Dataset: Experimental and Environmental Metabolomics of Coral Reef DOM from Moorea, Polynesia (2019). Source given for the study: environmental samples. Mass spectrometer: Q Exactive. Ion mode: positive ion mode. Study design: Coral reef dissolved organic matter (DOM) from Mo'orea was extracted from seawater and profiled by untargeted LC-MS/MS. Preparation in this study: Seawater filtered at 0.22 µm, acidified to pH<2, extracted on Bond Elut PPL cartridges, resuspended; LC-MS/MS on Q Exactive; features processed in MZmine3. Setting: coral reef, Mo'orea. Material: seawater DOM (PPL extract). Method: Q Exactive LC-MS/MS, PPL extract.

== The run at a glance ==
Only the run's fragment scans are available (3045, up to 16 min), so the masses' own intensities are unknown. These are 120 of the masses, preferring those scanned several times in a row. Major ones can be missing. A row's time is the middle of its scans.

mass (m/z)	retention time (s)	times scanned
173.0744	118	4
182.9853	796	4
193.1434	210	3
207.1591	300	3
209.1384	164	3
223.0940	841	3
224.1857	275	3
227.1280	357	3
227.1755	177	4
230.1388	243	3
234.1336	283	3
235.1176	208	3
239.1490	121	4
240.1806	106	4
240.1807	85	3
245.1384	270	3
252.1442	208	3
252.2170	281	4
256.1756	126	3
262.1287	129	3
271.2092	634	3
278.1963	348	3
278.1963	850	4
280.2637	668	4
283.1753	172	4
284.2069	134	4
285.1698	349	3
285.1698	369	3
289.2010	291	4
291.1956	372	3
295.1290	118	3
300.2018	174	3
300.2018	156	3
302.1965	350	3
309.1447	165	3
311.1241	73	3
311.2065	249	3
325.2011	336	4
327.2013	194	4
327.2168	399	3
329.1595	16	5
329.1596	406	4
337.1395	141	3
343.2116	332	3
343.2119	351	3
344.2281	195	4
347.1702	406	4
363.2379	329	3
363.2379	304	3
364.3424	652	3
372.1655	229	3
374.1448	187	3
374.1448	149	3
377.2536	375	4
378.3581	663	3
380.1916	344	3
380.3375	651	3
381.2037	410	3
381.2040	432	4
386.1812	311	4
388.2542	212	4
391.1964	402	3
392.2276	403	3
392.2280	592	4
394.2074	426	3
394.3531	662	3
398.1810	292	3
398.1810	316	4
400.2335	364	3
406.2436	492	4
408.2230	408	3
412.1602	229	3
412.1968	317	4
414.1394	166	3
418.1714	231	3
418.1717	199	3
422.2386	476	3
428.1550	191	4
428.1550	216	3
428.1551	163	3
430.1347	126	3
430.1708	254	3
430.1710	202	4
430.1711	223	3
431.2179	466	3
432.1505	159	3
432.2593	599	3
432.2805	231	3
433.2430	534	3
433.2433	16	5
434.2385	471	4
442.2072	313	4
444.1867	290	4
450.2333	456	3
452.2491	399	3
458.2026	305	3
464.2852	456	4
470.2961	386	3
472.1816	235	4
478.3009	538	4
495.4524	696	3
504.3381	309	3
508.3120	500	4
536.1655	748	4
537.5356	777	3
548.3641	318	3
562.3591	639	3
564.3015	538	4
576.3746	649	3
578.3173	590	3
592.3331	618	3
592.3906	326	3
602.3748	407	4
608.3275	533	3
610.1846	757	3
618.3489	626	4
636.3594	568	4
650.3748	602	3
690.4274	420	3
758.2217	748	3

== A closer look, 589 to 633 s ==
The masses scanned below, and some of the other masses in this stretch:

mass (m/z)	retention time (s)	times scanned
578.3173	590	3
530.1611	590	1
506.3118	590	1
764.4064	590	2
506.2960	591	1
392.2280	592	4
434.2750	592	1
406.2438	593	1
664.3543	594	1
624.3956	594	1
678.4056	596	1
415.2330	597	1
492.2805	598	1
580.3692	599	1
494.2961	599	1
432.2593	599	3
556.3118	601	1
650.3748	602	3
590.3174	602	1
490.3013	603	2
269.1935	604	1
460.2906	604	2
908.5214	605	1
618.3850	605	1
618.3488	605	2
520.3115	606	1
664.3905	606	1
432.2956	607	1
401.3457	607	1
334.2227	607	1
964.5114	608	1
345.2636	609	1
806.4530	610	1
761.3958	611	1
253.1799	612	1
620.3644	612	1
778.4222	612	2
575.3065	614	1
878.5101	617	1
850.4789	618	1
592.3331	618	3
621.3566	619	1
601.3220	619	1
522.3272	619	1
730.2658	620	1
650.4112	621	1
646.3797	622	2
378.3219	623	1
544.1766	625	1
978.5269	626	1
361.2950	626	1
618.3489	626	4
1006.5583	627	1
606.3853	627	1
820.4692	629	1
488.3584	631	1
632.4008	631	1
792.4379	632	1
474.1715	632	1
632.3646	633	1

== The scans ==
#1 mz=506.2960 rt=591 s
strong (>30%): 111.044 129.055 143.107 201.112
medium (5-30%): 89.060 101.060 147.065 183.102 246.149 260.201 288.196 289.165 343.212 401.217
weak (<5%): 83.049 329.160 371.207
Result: C24H44NO10+; most likely C24H40O10 as [M+NH4]+. No structure assigned. Likely class: Carboxylic acids and derivatives.

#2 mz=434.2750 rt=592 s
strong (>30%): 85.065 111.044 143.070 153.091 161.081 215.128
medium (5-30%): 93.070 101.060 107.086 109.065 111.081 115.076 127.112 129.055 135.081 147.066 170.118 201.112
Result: C21H40NO8+; most likely C21H36O8 as [M+NH4]+. No structure assigned.

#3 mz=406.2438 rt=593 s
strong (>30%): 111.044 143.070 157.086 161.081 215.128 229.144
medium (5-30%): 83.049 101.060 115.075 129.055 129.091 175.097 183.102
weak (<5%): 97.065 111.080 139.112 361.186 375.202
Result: C19H36NO8+; most likely C19H32O8 as [M+NH4]+. No structure assigned.

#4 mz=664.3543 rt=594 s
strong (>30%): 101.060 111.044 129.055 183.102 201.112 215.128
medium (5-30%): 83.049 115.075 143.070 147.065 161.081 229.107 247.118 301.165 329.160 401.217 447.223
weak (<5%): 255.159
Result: C31H54NO14+; most likely C31H50O14 as [M+NH4]+. No structure assigned. Likely class: Carboxylic acids and derivatives.

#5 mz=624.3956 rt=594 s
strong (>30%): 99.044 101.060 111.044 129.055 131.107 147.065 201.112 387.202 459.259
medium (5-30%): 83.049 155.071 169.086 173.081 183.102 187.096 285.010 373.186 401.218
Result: C30H58NO12+; most likely C30H54O12 as [M+NH4]+. No structure assigned. Likely class: Carboxylic acids and derivatives.

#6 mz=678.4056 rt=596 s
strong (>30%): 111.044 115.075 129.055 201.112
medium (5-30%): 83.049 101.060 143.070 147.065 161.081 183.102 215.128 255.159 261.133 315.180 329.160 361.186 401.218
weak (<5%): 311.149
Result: C33H60NO13+; most likely C33H56O13 as [M+NH4]+. No structure assigned.

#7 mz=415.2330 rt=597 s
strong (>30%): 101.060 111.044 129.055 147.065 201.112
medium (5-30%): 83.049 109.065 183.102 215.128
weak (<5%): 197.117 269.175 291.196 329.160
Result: The ion is C21H35O8+.

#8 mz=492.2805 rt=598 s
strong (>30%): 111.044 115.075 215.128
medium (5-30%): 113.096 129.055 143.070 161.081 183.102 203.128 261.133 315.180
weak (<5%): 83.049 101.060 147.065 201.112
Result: C23H42NO10+; most likely C23H38O10 as [M+NH4]+. No structure assigned. Likely class: Carboxylic acids and derivatives.

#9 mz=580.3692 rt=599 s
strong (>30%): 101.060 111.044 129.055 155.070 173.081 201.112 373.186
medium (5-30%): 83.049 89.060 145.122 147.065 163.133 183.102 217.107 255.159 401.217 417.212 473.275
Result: C28H54NO11+; most likely C28H50O11 as [M+NH4]+. No structure assigned. Likely class: Carboxylic acids and derivatives.

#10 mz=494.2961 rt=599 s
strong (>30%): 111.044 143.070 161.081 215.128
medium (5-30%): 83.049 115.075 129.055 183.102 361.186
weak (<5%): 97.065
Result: C23H44NO10+; most likely C23H40O10 as [M+NH4]+. No structure assigned.

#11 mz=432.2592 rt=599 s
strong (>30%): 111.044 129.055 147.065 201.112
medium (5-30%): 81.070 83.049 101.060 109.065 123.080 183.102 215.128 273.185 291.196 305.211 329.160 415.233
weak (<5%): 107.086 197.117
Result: C21H38NO8+; most likely C21H34O8 as [M+NH4]+. No structure assigned.

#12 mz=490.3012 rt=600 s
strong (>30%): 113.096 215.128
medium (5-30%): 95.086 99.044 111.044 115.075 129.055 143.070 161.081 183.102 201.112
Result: C24H44NO9+; most likely C24H40O9 as [M+NH4]+. No structure assigned. This scan alone may not settle the call.

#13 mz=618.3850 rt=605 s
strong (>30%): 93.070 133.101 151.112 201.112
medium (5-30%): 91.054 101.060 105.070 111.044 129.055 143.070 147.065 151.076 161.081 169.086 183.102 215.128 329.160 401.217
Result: C31H56NO11+; most likely C31H52O11 as [M+NH4]+. No structure assigned.

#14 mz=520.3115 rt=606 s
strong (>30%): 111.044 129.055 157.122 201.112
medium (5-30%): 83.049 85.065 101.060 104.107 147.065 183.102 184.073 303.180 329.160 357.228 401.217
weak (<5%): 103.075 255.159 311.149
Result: C25H46NO10+; most likely C25H42O10 as [M+NH4]+. No structure assigned.

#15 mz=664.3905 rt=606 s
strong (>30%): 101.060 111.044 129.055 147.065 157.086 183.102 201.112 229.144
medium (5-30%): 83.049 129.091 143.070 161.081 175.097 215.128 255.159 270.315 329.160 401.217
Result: C32H58NO13+; most likely C32H54O13 as [M+NH4]+. No structure assigned.

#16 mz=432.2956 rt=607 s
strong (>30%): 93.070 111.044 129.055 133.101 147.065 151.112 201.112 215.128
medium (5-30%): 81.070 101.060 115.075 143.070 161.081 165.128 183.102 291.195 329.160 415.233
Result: Best ion formula, uncertain: C22H42NO7+.

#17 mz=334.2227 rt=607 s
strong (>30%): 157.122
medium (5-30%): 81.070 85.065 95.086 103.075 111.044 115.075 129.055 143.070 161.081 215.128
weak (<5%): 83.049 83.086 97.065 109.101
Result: C16H32NO6+; most likely C16H28O6 as [M+NH4]+. No structure assigned. Likely class: Fatty Acyls. This scan alone may not settle the call.

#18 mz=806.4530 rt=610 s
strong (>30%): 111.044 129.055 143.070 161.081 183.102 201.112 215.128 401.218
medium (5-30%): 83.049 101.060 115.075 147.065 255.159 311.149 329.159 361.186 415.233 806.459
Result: C39H68NO16+; most likely C39H64O16 as [M+NH4]+. No structure assigned.

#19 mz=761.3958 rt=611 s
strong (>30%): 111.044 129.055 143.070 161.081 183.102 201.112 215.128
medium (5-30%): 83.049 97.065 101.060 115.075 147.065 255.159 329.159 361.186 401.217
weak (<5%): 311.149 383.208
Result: Best ion formula, uncertain: C37H61O16+.

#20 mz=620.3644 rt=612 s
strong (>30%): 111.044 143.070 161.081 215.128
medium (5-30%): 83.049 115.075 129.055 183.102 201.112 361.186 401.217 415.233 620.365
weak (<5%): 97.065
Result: C30H54NO12+; most likely C30H50O12 as [M+NH4]+. No structure assigned.

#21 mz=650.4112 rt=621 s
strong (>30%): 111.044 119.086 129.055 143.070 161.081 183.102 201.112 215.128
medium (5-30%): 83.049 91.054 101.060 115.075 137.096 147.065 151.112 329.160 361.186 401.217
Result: C32H60NO12+; most likely C32H56O12 as [M+NH4]+. No structure assigned.

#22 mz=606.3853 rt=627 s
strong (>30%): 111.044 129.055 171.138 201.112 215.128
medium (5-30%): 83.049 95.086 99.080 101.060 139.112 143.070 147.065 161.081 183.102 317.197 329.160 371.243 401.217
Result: Best ion formula, uncertain: C30H56NO11+.

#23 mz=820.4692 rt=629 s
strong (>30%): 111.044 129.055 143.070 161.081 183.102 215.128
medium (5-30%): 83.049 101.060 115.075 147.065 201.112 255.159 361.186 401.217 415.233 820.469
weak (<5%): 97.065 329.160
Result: C40H70NO16+; most likely C40H66O16 as [M+NH4]+. No structure assigned.

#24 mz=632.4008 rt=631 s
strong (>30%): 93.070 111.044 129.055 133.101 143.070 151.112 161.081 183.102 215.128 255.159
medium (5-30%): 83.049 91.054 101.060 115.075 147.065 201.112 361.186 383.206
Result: Best ion formula, uncertain: C32H58NO11+.

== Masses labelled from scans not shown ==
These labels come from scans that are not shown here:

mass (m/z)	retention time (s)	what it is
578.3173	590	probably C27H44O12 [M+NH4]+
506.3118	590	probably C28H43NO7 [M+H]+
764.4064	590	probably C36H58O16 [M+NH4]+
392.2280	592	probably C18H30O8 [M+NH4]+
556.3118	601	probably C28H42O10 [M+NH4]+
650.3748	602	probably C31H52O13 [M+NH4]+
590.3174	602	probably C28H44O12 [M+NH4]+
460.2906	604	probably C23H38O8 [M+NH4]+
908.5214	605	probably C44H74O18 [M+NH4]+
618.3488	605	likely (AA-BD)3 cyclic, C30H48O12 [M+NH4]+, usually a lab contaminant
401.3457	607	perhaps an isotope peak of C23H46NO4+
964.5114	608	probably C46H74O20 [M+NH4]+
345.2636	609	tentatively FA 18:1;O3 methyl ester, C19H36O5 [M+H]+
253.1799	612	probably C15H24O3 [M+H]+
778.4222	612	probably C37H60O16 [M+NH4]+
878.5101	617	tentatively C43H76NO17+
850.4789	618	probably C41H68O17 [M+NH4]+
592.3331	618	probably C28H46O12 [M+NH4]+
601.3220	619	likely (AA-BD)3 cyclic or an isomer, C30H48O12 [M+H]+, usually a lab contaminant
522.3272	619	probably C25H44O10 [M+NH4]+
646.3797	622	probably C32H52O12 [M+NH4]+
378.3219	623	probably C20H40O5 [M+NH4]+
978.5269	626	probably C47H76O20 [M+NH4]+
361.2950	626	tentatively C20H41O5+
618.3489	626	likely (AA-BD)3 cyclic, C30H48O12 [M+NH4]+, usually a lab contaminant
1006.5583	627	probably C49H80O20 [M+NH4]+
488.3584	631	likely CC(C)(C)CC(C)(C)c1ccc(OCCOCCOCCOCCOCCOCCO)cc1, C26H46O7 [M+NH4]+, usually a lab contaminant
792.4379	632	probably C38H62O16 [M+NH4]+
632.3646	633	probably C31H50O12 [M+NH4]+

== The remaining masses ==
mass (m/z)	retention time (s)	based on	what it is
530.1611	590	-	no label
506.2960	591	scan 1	probably C24H40O10 [M+NH4]+
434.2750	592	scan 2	probably C21H36O8 [M+NH4]+
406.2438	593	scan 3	probably C19H32O8 [M+NH4]+
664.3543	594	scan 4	probably C31H50O14 [M+NH4]+
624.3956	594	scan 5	probably C30H54O12 [M+NH4]+
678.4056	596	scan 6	probably C33H56O13 [M+NH4]+
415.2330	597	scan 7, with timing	probably [M+H]+ of the molecule that gives 432.2593 (C21H34O8)
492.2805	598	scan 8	probably C23H38O10 [M+NH4]+
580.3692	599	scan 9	probably C28H50O11 [M+NH4]+
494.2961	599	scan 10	probably C23H40O10 [M+NH4]+
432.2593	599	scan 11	probably C21H34O8 [M+NH4]+
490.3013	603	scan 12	probably C24H40O9 [M+NH4]+
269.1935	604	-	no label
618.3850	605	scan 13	probably C31H52O11 [M+NH4]+
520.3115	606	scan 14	probably C25H42O10 [M+NH4]+
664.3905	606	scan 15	probably C32H54O13 [M+NH4]+
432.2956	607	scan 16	tentatively C22H42NO7+
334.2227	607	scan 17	probably C16H28O6 [M+NH4]+
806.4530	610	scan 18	probably C39H64O16 [M+NH4]+
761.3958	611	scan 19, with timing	probably [M+H]+ of the molecule that gives 778.4222 (C37H60O16)
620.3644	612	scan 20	probably C30H50O12 [M+NH4]+
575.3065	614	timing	probably [M+H]+ of the molecule that gives 592.3331 (C28H46O12)
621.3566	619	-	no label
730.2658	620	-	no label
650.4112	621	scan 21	probably C32H56O12 [M+NH4]+
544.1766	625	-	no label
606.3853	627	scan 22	tentatively C30H56NO11+
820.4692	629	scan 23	probably C40H66O16 [M+NH4]+
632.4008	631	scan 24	tentatively C32H58NO11+
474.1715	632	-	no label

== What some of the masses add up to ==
- At 599 s, 2 masses probably come from one molecule, C21H34O8: 432.2593 [M+NH4]+ and 415.2330 [M+H]+.
- At 612 s, 2 masses probably come from one molecule, C37H60O16: 778.4222 [M+NH4]+ and 761.3958 [M+H]+.
- At 618 s, 2 masses probably come from one molecule, C28H46O12: 592.3331 [M+NH4]+ and 575.3065 [M+H]+.